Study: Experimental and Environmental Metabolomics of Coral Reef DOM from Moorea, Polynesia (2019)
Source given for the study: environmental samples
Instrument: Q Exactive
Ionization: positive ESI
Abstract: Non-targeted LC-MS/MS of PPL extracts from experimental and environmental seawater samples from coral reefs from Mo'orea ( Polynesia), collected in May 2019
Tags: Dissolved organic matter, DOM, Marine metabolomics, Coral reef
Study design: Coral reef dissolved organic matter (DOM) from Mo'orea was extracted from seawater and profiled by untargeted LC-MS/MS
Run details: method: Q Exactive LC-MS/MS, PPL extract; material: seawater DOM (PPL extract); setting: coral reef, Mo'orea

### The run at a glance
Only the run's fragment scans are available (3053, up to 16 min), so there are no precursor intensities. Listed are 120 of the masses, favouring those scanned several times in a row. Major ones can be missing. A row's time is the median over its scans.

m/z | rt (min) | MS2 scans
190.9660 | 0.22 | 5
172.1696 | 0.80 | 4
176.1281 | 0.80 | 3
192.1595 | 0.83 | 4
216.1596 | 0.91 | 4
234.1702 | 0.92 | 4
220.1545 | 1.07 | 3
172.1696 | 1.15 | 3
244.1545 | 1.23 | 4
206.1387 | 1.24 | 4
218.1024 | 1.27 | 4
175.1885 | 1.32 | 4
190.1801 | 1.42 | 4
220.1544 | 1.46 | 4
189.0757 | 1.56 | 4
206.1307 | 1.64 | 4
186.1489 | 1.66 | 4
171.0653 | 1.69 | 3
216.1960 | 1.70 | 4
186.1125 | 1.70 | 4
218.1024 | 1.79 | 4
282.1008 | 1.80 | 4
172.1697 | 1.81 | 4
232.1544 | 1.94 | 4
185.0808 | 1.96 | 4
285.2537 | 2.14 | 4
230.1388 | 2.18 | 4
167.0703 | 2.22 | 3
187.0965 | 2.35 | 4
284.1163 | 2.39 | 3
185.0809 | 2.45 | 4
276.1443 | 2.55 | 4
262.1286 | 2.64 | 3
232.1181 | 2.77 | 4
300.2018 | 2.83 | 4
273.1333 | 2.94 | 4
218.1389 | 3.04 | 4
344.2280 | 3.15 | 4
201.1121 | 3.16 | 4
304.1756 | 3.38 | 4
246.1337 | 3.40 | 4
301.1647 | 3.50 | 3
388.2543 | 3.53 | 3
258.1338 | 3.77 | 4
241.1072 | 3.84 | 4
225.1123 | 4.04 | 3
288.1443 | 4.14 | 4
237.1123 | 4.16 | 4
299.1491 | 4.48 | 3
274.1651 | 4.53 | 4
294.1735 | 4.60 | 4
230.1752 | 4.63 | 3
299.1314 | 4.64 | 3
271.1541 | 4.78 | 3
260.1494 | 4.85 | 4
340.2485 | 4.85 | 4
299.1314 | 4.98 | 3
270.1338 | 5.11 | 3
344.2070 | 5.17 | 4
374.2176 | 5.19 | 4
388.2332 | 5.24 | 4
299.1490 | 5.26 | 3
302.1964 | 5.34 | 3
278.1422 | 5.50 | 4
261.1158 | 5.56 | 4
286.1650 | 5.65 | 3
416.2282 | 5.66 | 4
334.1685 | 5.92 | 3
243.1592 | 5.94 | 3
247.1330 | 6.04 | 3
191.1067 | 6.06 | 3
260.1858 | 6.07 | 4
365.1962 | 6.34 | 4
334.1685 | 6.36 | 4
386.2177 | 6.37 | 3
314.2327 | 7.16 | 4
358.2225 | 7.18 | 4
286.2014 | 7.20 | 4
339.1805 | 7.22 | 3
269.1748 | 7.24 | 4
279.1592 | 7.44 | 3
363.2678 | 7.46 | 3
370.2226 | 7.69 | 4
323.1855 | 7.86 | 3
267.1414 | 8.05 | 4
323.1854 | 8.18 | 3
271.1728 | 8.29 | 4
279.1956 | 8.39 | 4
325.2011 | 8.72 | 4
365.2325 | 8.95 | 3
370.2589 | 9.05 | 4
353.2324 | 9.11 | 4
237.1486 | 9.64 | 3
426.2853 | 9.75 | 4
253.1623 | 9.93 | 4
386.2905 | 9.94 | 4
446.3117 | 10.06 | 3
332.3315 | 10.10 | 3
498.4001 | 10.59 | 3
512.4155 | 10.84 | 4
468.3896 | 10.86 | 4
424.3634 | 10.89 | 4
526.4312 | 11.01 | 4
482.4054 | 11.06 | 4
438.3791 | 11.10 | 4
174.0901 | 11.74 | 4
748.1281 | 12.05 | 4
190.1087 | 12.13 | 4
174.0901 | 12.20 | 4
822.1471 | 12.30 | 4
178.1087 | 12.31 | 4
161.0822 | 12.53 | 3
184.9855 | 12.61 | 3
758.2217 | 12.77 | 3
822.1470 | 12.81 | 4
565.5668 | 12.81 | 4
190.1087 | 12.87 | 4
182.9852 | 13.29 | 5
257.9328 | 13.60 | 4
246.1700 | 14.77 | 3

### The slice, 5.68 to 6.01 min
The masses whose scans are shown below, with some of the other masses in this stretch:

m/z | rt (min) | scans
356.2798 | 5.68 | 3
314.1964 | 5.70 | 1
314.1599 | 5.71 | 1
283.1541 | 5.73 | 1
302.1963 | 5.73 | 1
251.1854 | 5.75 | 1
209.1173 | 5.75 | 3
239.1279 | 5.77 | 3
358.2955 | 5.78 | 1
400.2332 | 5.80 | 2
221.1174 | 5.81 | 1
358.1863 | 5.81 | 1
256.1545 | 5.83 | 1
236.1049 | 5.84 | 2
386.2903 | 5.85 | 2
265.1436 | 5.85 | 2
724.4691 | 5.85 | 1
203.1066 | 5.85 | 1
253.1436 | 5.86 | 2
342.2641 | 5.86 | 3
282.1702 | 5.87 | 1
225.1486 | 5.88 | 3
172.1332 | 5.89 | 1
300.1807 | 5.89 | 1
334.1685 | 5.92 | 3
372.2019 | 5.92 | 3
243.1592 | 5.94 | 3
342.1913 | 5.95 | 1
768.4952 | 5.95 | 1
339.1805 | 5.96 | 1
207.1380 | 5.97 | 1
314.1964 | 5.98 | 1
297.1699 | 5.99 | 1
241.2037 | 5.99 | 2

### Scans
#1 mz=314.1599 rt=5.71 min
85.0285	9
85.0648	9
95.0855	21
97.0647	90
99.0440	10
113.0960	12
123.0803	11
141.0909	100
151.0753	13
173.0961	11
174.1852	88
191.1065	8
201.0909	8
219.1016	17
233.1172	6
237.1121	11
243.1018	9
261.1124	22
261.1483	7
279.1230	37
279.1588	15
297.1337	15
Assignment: Composition C15H24NO6+; not identified further.
Annotated peaks:
  85.0285 = C4H5O2+
  85.0648 = C5H9O+
  95.0855 = C7H11+
  97.0647 = C6H9O+
  99.0440 = C5H7O2+
  113.0960 = C7H13O+
  141.0909 = C8H13O2+
  151.0753 = C9H11O2+
  173.0961 = C12H13O+
  191.1065 = C12H15O2+
  201.0909 = C13H13O2+
  219.1016 = C13H15O3+
  233.1172 = C14H17O3+
  237.1121 = C13H17O4+ loss of C2H7NO2
  243.1018 = C15H15O3+
  261.1124 = C15H17O4+ loss of 2 H2O + NH3
  279.1230 = C15H19O5+ loss of H2O + NH3
  297.1337 = C15H21O6+ loss of NH3

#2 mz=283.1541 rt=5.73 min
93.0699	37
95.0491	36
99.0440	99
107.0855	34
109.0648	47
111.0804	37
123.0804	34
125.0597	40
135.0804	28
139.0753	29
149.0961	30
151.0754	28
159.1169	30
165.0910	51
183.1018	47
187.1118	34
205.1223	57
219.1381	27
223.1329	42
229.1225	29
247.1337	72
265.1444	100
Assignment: Composition C15H23O5+; not identified further.
Annotated peaks:
  93.0699 = C7H9+
  95.0491 = C6H7O+
  99.0440 = C5H7O2+
  107.0855 = C8H11+
  109.0648 = C7H9O+
  111.0804 = C7H11O+
  125.0597 = C7H9O2+
  139.0753 = C8H11O2+
  151.0754 = C9H11O2+
  159.1169 = C12H15+
  165.0910 = C10H13O2+
  183.1018 = C10H15O3+
  187.1118 = C13H15O+
  205.1223 = C13H17O2+ loss of C2H6O3
  219.1381 = C14H19O2+ loss of CH2O2 + H2O
  223.1329 = C13H19O3+ loss of C2H4O2
  229.1225 = C15H17O2+ loss of 3 H2O
  247.1337 = C15H19O3+ loss of 2 H2O
  265.1444 = C15H21O4+ loss of H2O

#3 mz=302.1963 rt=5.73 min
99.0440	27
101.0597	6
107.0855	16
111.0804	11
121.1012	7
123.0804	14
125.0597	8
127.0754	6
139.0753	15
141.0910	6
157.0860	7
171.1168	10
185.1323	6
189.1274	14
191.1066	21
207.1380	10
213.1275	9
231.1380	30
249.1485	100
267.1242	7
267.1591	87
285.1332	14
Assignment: Composition C15H28NO5+; not identified further.
Annotated peaks:
  99.0440 = C5H7O2+
  101.0597 = C5H9O2+
  107.0855 = C8H11+
  111.0804 = C7H11O+
  125.0597 = C7H9O2+
  127.0754 = C7H11O2+
  139.0753 = C8H11O2+
  141.0910 = C8H13O2+
  157.0860 = C8H13O3+
  171.1168 = C13H15+
  185.1323 = C14H17+
  189.1274 = C13H17O+
  191.1066 = C12H15O2+
  207.1380 = C13H19O2+
  213.1275 = C15H17O+
  231.1380 = C15H19O2+
  249.1485 = C15H21O3+ loss of 2 H2O + NH3
  267.1591 = C15H23O4+ loss of H2O + NH3

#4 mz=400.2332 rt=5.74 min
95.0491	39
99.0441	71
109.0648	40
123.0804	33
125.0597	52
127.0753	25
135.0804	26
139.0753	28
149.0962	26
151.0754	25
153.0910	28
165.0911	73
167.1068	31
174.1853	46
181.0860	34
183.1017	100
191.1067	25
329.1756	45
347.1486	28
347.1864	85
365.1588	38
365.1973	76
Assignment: Composition C20H34NO7+; not identified further.
Annotated peaks:
  95.0491 = C6H7O+
  99.0441 = C5H7O2+
  109.0648 = C7H9O+
  125.0597 = C7H9O2+
  127.0753 = C7H11O2+
  139.0753 = C8H11O2+
  151.0754 = C9H11O2+
  153.0910 = C9H13O2+
  165.0911 = C10H13O2+
  167.1068 = C10H15O2+
  174.1853 = C10H24NO+
  181.0860 = C10H13O3+
  183.1017 = C10H15O3+
  191.1067 = C12H15O2+
  329.1756 = C20H25O4+
  347.1864 = C20H27O5+ loss of 2 H2O + NH3

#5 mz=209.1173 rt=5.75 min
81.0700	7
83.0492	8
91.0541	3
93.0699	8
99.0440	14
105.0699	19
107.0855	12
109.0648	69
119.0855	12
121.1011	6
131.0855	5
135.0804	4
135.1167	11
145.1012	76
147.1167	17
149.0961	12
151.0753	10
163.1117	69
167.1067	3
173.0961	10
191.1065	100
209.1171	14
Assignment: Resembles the [M+H]+ spectrum of a known compound (CCC=Cc1oc(O)c2c1CCC=C2, m/z 191.1067); the precursor differs by +H2O. That gives C12H17O3+. Treat the relationship as a lead only.
Annotated peaks:
  81.0700 = C6H9+
  83.0492 = C5H7O+
  91.0541 = C7H7+
  93.0699 = C7H9+
  105.0699 = C8H9+
  107.0855 = C8H11+
  109.0648 = C7H9O+
  119.0855 = C9H11+ loss of C3H6O3
  131.0855 = C10H11+ loss of C2H6O3
  135.1167 = C10H15+ loss of C2H2O3
  145.1012 = C11H13+ loss of CH2O2 + H2O
  163.1117 = C11H15O+ loss of CH2O2
  173.0961 = C12H13O+ loss of 2 H2O
  191.1065 = C12H15O2+ loss of H2O
  209.1171 = C12H17O3+ precursor

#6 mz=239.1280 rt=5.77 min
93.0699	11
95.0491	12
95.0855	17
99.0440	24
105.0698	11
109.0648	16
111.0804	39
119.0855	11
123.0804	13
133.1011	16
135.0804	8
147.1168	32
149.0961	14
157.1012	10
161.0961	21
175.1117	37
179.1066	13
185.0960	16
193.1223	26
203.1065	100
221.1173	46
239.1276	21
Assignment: Composition C13H19O4+; not identified further.
Annotated peaks:
  93.0699 = C7H9+
  95.0491 = C6H7O+
  95.0855 = C7H11+
  99.0440 = C5H7O2+
  105.0698 = C8H9+
  109.0648 = C7H9O+
  111.0804 = C7H11O+
  119.0855 = C9H11+
  147.1168 = C11H15+ loss of C2H4O4
  157.1012 = C12H13+
  161.0961 = C11H13O+ loss of C2H6O3
  175.1117 = C12H15O+ loss of CH2O2 + H2O
  179.1066 = C11H15O2+ loss of C2H4O2
  185.0960 = C13H13O+ loss of 3 H2O
  193.1223 = C12H17O2+ loss of CH2O2
  203.1065 = C13H15O2+ loss of 2 H2O
  221.1173 = C13H17O3+ loss of H2O
  239.1276 = C13H19O4+ precursor

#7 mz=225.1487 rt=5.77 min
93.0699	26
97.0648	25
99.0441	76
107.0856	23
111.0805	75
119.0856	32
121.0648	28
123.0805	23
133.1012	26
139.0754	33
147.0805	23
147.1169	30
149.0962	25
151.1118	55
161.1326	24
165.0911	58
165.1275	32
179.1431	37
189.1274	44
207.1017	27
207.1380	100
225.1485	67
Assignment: Composition C13H21O3+; not identified further.
Annotated peaks:
  93.0699 = C7H9+
  97.0648 = C6H9O+
  99.0441 = C5H7O2+
  107.0856 = C8H11+
  111.0805 = C7H11O+
  119.0856 = C9H11+
  121.0648 = C8H9O+
  139.0754 = C8H11O2+ loss of C5H10O
  147.0805 = C10H11O+
  147.1169 = C11H15+ loss of C2H6O3
  151.1118 = C10H15O+ loss of C3H6O2
  161.1326 = C12H17+ loss of CH2O2 + H2O
  165.0911 = C10H13O2+ loss of C3H8O
  165.1275 = C11H17O+ loss of C2H4O2
  179.1431 = C12H19O+ loss of CH2O2
  189.1274 = C13H17O+ loss of 2 H2O
  207.1380 = C13H19O2+ loss of H2O
  225.1485 = C13H21O3+ precursor

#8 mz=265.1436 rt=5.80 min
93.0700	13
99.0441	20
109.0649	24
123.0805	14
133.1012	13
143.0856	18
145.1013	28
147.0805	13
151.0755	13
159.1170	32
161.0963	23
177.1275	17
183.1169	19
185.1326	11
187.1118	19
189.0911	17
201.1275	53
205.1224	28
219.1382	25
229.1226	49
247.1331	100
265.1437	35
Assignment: Composition C15H21O4+; not identified further.
Annotated peaks:
  93.0700 = C7H9+
  99.0441 = C5H7O2+
  109.0649 = C7H9O+
  143.0856 = C11H11+
  145.1013 = C11H13+
  147.0805 = C10H11O+
  151.0755 = C9H11O2+
  159.1170 = C12H15+
  161.0963 = C11H13O+
  177.1275 = C12H17O+ loss of C3H4O3
  183.1169 = C14H15+
  185.1326 = C14H17+ loss of CH4O4
  187.1118 = C13H15O+ loss of C2H6O3
  189.0911 = C12H13O2+ loss of C3H8O2
  201.1275 = C14H17O+ loss of CH2O2 + H2O
  205.1224 = C13H17O2+ loss of C2H4O2
  219.1382 = C14H19O2+ loss of CH2O2
  229.1226 = C15H17O2+ loss of 2 H2O
  247.1331 = C15H19O3+ loss of H2O
  265.1437 = C15H21O4+ precursor

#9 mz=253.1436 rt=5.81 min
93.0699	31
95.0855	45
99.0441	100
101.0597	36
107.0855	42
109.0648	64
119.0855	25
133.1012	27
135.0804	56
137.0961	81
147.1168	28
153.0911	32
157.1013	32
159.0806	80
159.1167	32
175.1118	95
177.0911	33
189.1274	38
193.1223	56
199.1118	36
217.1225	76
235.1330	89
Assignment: Composition C14H21O4+; not identified further.
Annotated peaks:
  93.0699 = C7H9+
  95.0855 = C7H11+
  99.0441 = C5H7O2+
  101.0597 = C5H9O2+
  107.0855 = C8H11+
  109.0648 = C7H9O+
  119.0855 = C9H11+
  137.0961 = C9H13O+
  147.1168 = C11H15+
  153.0911 = C9H13O2+
  157.1013 = C12H13+
  159.0806 = C11H11O+
  159.1167 = C12H15+ loss of C2H6O4
  175.1118 = C12H15O+ loss of C2H6O3
  177.0911 = C11H13O2+ loss of C3H8O2
  189.1274 = C13H17O+ loss of CH2O2 + H2O
  193.1223 = C12H17O2+ loss of C2H4O2
  199.1118 = C14H15O+ loss of 3 H2O
  217.1225 = C14H17O2+ loss of 2 H2O
  235.1330 = C14H19O3+ loss of H2O

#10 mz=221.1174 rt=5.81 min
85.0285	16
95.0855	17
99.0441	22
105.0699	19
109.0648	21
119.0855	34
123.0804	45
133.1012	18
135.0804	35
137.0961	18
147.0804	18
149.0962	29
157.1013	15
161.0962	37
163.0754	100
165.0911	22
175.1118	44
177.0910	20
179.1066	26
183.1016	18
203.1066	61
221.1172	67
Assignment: Composition C13H17O3+; not identified further.
Annotated peaks:
  85.0285 = C4H5O2+
  95.0855 = C7H11+
  99.0441 = C5H7O2+
  105.0699 = C8H9+
  109.0648 = C7H9O+
  119.0855 = C9H11+
  137.0961 = C9H13O+ loss of C4H4O2
  147.0804 = C10H11O+ loss of C3H6O2
  157.1013 = C12H13+ loss of CH2O2 + H2O
  161.0962 = C11H13O+ loss of C2H4O2
  163.0754 = C10H11O2+ loss of C3H6O
  165.0911 = C10H13O2+ loss of C3H4O
  175.1118 = C12H15O+ loss of CH2O2
  177.0910 = C11H13O2+ loss of C2H4O
  179.1066 = C11H15O2+ loss of C2H2O
  183.1016 = C10H15O3+ loss of C3H2
  203.1066 = C13H15O2+ loss of H2O
  221.1172 = C13H17O3+ precursor

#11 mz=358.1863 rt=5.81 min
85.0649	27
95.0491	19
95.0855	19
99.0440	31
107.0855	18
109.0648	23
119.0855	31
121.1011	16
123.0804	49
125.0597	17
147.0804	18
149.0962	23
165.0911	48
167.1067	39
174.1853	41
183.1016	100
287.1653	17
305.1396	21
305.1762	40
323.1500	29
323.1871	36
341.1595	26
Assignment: Composition C17H28NO7+; not identified further.
Annotated peaks:
  85.0649 = C5H9O+
  95.0491 = C6H7O+
  95.0855 = C7H11+
  99.0440 = C5H7O2+
  107.0855 = C8H11+
  109.0648 = C7H9O+
  119.0855 = C9H11+
  125.0597 = C7H9O2+
  147.0804 = C10H11O+
  165.0911 = C10H13O2+
  167.1067 = C10H15O2+
  174.1853 = C10H24NO+
  183.1016 = C10H15O3+
  323.1500 = C17H23O6+ loss of H2O + NH3
  341.1595 = C17H25O7+ loss of NH3

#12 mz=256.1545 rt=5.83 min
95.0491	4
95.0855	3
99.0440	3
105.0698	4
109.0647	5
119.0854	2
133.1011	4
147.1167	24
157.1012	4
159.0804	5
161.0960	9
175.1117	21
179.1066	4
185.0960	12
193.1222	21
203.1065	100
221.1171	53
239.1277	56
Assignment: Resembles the [M+NH4]+ spectrum of Ambrosic acid (C=C(C(=O)O)C1CC2(C)C(=O)CCC23OC1CC3C, m/z 282.1700); the precursor differs by -C2H2. Formula C13H18O4, [M+NH4]+. Most simply C2H2 fewer, position undetermined. The link is tentative.
Annotated peaks:
  99.0440 = C5H7O2+
  105.0698 = C8H9+
  109.0647 = C7H9O+
  119.0854 = C9H11+
  147.1167 = C11H15+
  157.1012 = C12H13+
  159.0804 = C11H11O+
  161.0960 = C11H13O+
  175.1117 = C12H15O+
  185.0960 = C13H13O+
  193.1222 = C12H17O2+ loss of CH5NO2
  203.1065 = C13H15O2+ loss of 2 H2O + NH3
  221.1171 = C13H17O3+ loss of H2O + NH3
  239.1277 = C13H19O4+ loss of NH3

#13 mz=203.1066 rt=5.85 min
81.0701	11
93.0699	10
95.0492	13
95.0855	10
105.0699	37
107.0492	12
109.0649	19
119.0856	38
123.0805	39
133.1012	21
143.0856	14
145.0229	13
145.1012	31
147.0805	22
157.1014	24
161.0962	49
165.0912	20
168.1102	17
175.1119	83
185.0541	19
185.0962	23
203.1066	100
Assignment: Appears at about the same time as scan 12, and the two masses fit one molecule, C13H18O4, as [M+NH4]+ there and [M+H-2H2O]+ here. The ion is then C13H15O2+.
Annotated peaks:
  81.0701 = C6H9+
  93.0699 = C7H9+
  95.0492 = C6H7O+
  95.0855 = C7H11+
  105.0699 = C8H9+ loss of C5H6O2
  107.0492 = C7H7O+ loss of C6H8O
  109.0649 = C7H9O+ loss of C6H6O
  119.0856 = C9H11+ loss of C4H4O2
  143.0856 = C11H11+ loss of C2H4O2
  145.1012 = C11H13+ loss of C2H2O2
  147.0805 = C10H11O+ loss of C3H4O
  157.1014 = C12H13+ loss of CH2O2
  161.0962 = C11H13O+ loss of C2H2O
  165.0912 = C10H13O2+ loss of C3H2
  175.1119 = C12H15O+ loss of CO
  185.0962 = C13H13O+ loss of H2O
  203.1066 = C13H15O2+ precursor

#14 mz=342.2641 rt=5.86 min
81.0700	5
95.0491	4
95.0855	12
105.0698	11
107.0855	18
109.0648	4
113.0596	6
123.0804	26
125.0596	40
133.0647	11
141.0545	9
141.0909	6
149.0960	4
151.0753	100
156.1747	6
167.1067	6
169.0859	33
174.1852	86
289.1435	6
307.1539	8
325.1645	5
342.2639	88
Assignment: Ion formula probably C19H36NO4+.
Annotated peaks:
  81.0700 = C6H9+
  95.0855 = C7H11+
  105.0698 = C8H9+
  107.0855 = C8H11+
  113.0596 = C6H9O2+
  125.0596 = C7H9O2+
  133.0647 = C9H9O+
  141.0545 = C7H9O3+
  141.0909 = C8H13O2+
  151.0753 = C9H11O2+
  156.1747 = C10H22N+
  167.1067 = C10H15O2+
  169.0859 = C9H13O3+
  174.1852 = C10H24NO+
  342.2639 = C19H36NO4+ precursor

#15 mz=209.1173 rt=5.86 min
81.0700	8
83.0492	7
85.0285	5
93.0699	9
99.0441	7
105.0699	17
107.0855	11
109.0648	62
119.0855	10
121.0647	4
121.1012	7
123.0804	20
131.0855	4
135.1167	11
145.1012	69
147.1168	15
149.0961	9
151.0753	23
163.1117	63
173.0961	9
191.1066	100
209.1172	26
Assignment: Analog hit: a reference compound | CCC=Cc1oc(O)c2c1CCC=C2 | [M+H]+ | delta +18.0106 | +H2O. That gives C12H17O3+. Treat the relationship as a lead only.
Annotated peaks:
  81.0700 = C6H9+
  83.0492 = C5H7O+
  93.0699 = C7H9+
  105.0699 = C8H9+
  107.0855 = C8H11+
  109.0648 = C7H9O+
  119.0855 = C9H11+ loss of C3H6O3
  121.0647 = C8H9O+ loss of C4H8O2
  131.0855 = C10H11+ loss of C2H6O3
  135.1167 = C10H15+ loss of C2H2O3
  145.1012 = C11H13+ loss of CH2O2 + H2O
  163.1117 = C11H15O+ loss of CH2O2
  173.0961 = C12H13O+ loss of 2 H2O
  191.1066 = C12H15O2+ loss of H2O
  209.1172 = C12H17O3+ precursor

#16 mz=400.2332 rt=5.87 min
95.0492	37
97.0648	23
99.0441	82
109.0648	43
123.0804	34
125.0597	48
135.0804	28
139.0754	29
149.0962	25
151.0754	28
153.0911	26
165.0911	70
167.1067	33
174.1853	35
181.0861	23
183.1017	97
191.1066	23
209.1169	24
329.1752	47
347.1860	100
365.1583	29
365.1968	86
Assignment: Composition C20H34NO7+; not identified further.
Annotated peaks:
  95.0492 = C6H7O+
  97.0648 = C6H9O+
  99.0441 = C5H7O2+
  109.0648 = C7H9O+
  125.0597 = C7H9O2+
  139.0754 = C8H11O2+
  151.0754 = C9H11O2+
  153.0911 = C9H13O2+
  165.0911 = C10H13O2+
  167.1067 = C10H15O2+
  174.1853 = C10H24NO+
  181.0861 = C10H13O3+
  183.1017 = C10H15O3+
  191.1066 = C12H15O2+
  209.1169 = C12H17O3+
  329.1752 = C20H25O4+
  347.1860 = C20H27O5+ loss of 2 H2O + NH3
  365.1968 = C20H29O6+ loss of H2O + NH3

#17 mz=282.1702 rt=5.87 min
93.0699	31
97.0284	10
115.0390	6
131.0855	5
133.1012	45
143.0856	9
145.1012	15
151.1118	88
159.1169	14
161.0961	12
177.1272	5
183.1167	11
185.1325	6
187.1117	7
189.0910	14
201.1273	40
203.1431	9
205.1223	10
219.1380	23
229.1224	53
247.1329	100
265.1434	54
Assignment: Ion C15H24NO4+, likely [M+NH4]+ of C15H20O4; structure open.
Annotated peaks:
  93.0699 = C7H9+
  97.0284 = C5H5O2+
  115.0390 = C5H7O3+
  131.0855 = C10H11+
  143.0856 = C11H11+
  145.1012 = C11H13+
  151.1118 = C10H15O+
  159.1169 = C12H15+
  161.0961 = C11H13O+
  177.1272 = C12H17O+
  183.1167 = C14H15+
  185.1325 = C14H17+
  187.1117 = C13H15O+
  189.0910 = C12H13O2+
  201.1273 = C14H17O+
  203.1431 = C14H19O+ loss of CH5NO3
  205.1223 = C13H17O2+ loss of C2H7NO2
  219.1380 = C14H19O2+ loss of CH5NO2
  229.1224 = C15H17O2+ loss of 2 H2O + NH3
  247.1329 = C15H19O3+ loss of H2O + NH3
  265.1434 = C15H21O4+ loss of NH3

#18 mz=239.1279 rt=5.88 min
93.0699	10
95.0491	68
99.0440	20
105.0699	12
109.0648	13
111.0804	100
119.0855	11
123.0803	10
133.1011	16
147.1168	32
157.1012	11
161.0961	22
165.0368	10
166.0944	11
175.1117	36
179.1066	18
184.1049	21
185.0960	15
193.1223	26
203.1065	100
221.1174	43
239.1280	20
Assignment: Composition C13H19O4+; not identified further.
Annotated peaks:
  93.0699 = C7H9+
  95.0491 = C6H7O+
  99.0440 = C5H7O2+
  105.0699 = C8H9+
  109.0648 = C7H9O+
  111.0804 = C7H11O+
  119.0855 = C9H11+
  147.1168 = C11H15+ loss of C2H4O4
  157.1012 = C12H13+
  161.0961 = C11H13O+ loss of C2H6O3
  175.1117 = C12H15O+ loss of CH2O2 + H2O
  179.1066 = C11H15O2+ loss of C2H4O2
  185.0960 = C13H13O+ loss of 3 H2O
  193.1223 = C12H17O2+ loss of CH2O2
  203.1065 = C13H15O2+ loss of 2 H2O
  221.1174 = C13H17O3+ loss of H2O
  239.1280 = C13H19O4+ precursor

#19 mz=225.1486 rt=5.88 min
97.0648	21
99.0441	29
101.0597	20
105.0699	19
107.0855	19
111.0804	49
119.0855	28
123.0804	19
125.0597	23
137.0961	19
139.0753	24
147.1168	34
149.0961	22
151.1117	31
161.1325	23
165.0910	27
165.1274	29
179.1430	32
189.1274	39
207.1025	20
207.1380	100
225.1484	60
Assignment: Composition C13H21O3+; not identified further.
Annotated peaks:
  97.0648 = C6H9O+
  99.0441 = C5H7O2+
  101.0597 = C5H9O2+
  105.0699 = C8H9+
  107.0855 = C8H11+
  111.0804 = C7H11O+
  119.0855 = C9H11+
  125.0597 = C7H9O2+
  137.0961 = C9H13O+ loss of C4H8O2
  139.0753 = C8H11O2+ loss of C5H10O
  147.1168 = C11H15+ loss of C2H6O3
  151.1117 = C10H15O+ loss of C3H6O2
  161.1325 = C12H17+ loss of CH2O2 + H2O
  165.0910 = C10H13O2+ loss of C3H8O
  165.1274 = C11H17O+ loss of C2H4O2
  179.1430 = C12H19O+ loss of CH2O2
  189.1274 = C13H17O+ loss of 2 H2O
  207.1380 = C13H19O2+ loss of H2O
  225.1484 = C13H21O3+ precursor

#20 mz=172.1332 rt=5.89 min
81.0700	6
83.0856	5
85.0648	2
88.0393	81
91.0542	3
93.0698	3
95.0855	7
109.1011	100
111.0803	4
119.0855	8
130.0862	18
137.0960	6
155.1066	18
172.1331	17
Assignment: Composition C9H18NO2+; not identified further.
Annotated peaks:
  81.0700 = C6H9+ loss of C3H9NO2
  83.0856 = C6H11+ loss of C3H7NO2
  88.0393 = C3H6NO2+ loss of C6H12
  95.0855 = C7H11+ loss of C2H7NO2
  109.1011 = C8H13+ loss of CH5NO2
  111.0803 = C7H11O+ loss of C2H7NO
  119.0855 = C9H11+ loss of 2 H2O + NH3
  130.0862 = C6H12NO2+ loss of C3H6
  137.0960 = C9H13O+ loss of H2O + NH3
  155.1066 = C9H15O2+ loss of NH3
  172.1331 = C9H18NO2+ precursor

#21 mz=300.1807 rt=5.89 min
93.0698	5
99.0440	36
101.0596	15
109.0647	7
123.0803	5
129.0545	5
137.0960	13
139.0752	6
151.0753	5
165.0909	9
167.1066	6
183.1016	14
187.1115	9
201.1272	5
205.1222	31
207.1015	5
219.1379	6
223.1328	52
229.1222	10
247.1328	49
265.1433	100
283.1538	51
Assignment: Ion C15H26NO5+, likely [M+NH4]+ of C15H22O5; structure open.
Annotated peaks:
  93.0698 = C7H9+
  99.0440 = C5H7O2+
  101.0596 = C5H9O2+
  109.0647 = C7H9O+
  129.0545 = C6H9O3+
  137.0960 = C9H13O+
  139.0752 = C8H11O2+
  151.0753 = C9H11O2+
  165.0909 = C10H13O2+
  167.1066 = C10H15O2+
  183.1016 = C10H15O3+
  187.1115 = C13H15O+
  201.1272 = C14H17O+
  205.1222 = C13H17O2+
  207.1015 = C12H15O3+
  219.1379 = C14H19O2+
  223.1328 = C13H19O3+ loss of C2H7NO2
  229.1222 = C15H17O2+
  247.1328 = C15H19O3+ loss of 2 H2O + NH3
  265.1433 = C15H21O4+ loss of H2O + NH3
  283.1538 = C15H23O5+ loss of NH3

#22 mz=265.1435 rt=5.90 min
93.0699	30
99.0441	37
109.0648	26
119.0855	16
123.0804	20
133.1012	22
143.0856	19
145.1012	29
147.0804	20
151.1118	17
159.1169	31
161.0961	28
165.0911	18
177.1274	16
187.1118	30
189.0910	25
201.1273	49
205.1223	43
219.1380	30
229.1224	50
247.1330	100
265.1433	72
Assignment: Composition C15H21O4+; not identified further.
Annotated peaks:
  93.0699 = C7H9+
  99.0441 = C5H7O2+
  109.0648 = C7H9O+
  119.0855 = C9H11+
  143.0856 = C11H11+
  145.1012 = C11H13+
  147.0804 = C10H11O+
  151.1118 = C10H15O+
  159.1169 = C12H15+
  161.0961 = C11H13O+
  165.0911 = C10H13O2+
  177.1274 = C12H17O+ loss of C3H4O3
  187.1118 = C13H15O+ loss of C2H6O3
  189.0910 = C12H13O2+ loss of C3H8O2
  201.1273 = C14H17O+ loss of CH2O2 + H2O
  205.1223 = C13H17O2+ loss of C2H4O2
  219.1380 = C14H19O2+ loss of CH2O2
  229.1224 = C15H17O2+ loss of 2 H2O
  247.1330 = C15H19O3+ loss of H2O
  265.1433 = C15H21O4+ precursor

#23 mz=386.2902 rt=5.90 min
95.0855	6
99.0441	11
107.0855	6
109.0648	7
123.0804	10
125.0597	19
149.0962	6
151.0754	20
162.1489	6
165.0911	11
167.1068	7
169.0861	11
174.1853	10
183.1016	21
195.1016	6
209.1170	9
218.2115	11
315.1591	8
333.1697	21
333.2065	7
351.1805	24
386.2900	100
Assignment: Ion formula probably C21H40NO5+.
Annotated peaks:
  95.0855 = C7H11+
  99.0441 = C5H7O2+
  107.0855 = C8H11+
  109.0648 = C7H9O+
  125.0597 = C7H9O2+
  151.0754 = C9H11O2+
  162.1489 = C8H20NO2+
  165.0911 = C10H13O2+
  167.1068 = C10H15O2+
  169.0861 = C9H13O3+
  174.1853 = C10H24NO+
  183.1016 = C10H15O3+
  195.1016 = C11H15O3+
  209.1170 = C12H17O3+
  218.2115 = C12H28NO2+
  386.2900 = C21H40NO5+ precursor

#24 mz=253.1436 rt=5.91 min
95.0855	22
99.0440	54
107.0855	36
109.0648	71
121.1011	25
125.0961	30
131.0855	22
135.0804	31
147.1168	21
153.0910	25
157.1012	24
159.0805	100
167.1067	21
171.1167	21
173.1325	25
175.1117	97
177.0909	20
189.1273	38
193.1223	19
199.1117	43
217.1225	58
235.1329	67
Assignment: Composition C14H21O4+; not identified further.
Annotated peaks:
  95.0855 = C7H11+
  99.0440 = C5H7O2+
  107.0855 = C8H11+
  109.0648 = C7H9O+
  125.0961 = C8H13O+
  131.0855 = C10H11+
  147.1168 = C11H15+
  153.0910 = C9H13O2+
  157.1012 = C12H13+
  159.0805 = C11H11O+
  167.1067 = C10H15O2+ loss of C4H6O2
  171.1167 = C13H15+
  173.1325 = C13H17+ loss of CH4O4
  175.1117 = C12H15O+ loss of C2H6O3
  177.0909 = C11H13O2+ loss of C3H8O2
  189.1273 = C13H17O+ loss of CH2O2 + H2O
  193.1223 = C12H17O2+ loss of C2H4O2
  199.1117 = C14H15O+ loss of 3 H2O
  217.1225 = C14H17O2+ loss of 2 H2O
  235.1329 = C14H19O3+ loss of H2O

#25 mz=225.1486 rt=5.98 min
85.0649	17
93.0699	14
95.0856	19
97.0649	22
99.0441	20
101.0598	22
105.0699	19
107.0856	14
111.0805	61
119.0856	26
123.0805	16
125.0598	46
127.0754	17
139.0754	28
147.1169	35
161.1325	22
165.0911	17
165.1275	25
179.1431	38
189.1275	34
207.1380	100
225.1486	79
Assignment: Level 3: related to the [M+H-H2O]+ ion of 2-(6-hydroxy-6-methyloctyl)-2H-furan-5-one, CCC(C)(O)CCCCCC1C=CC(=O)O1, with +O (+15.9949 Da). That gives C13H21O3+. The link is tentative.
Annotated peaks:
  85.0649 = C5H9O+
  93.0699 = C7H9+
  95.0856 = C7H11+
  97.0649 = C6H9O+
  99.0441 = C5H7O2+
  105.0699 = C8H9+
  107.0856 = C8H11+
  111.0805 = C7H11O+
  119.0856 = C9H11+
  125.0598 = C7H9O2+
  127.0754 = C7H11O2+ loss of C6H10O
  139.0754 = C8H11O2+ loss of C5H10O
  147.1169 = C11H15+ loss of C2H6O3
  165.0911 = C10H13O2+ loss of C3H8O
  165.1275 = C11H17O+ loss of C2H4O2
  179.1431 = C12H19O+ loss of CH2O2
  189.1275 = C13H17O+ loss of 2 H2O
  207.1380 = C13H19O2+ loss of H2O
  225.1486 = C13H21O3+ precursor

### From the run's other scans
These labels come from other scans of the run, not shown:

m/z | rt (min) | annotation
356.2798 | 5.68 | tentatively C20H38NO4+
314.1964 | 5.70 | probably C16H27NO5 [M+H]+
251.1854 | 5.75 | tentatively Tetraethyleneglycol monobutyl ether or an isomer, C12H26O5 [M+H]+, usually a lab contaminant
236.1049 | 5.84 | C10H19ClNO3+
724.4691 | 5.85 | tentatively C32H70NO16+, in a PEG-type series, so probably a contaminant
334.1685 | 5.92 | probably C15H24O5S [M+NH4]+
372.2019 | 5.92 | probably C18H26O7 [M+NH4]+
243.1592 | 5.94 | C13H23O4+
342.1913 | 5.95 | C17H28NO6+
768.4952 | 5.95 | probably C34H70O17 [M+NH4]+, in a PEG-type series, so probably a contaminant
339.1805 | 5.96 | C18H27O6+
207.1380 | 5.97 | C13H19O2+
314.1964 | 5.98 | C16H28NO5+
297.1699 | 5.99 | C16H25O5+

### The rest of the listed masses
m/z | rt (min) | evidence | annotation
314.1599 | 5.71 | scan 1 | C15H24NO6+
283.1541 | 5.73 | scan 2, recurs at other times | C15H23O5+ (perhaps background, or a peak's tail)
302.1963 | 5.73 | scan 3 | C15H28NO5+
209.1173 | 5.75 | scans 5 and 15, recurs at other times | C12H17O3+ (perhaps background, or a peak's tail)
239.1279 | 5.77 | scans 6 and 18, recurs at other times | C13H19O4+ (perhaps background, or a peak's tail)
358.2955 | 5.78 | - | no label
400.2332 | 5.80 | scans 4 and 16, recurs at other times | C20H34NO7+ (perhaps background, or a peak's tail)
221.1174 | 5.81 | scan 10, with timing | probably [M+H-H2O]+ of the molecule that gives 256.1545 (C13H18O4)
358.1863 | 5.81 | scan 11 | C17H28NO7+
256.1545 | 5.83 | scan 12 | probably C13H18O4 [M+NH4]+
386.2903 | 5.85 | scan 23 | tentatively C21H40NO5+
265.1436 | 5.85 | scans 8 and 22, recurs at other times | C15H21O4+ (perhaps background, or a peak's tail)
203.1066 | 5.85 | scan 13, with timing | probably [M+H-2H2O]+ of the molecule that gives 256.1545 (C13H18O4)
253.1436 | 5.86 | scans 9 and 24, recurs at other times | C14H21O4+ (perhaps background, or a peak's tail)
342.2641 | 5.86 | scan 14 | tentatively C19H36NO4+
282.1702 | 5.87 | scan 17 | probably C15H20O4 [M+NH4]+
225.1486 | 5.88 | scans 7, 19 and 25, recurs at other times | C13H21O3+ (perhaps background, or a peak's tail)
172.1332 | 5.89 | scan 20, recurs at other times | C9H18NO2+ (perhaps background, or a peak's tail)
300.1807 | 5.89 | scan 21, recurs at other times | probably C15H22O5 [M+NH4]+ (perhaps background, or a peak's tail)
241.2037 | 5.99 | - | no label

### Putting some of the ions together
- At 5.83 min, 3 masses probably come from one molecule, C13H18O4: 256.1545 [M+NH4]+, 221.1174 [M+H-H2O]+ and 203.1066 [M+H-2H2O]+.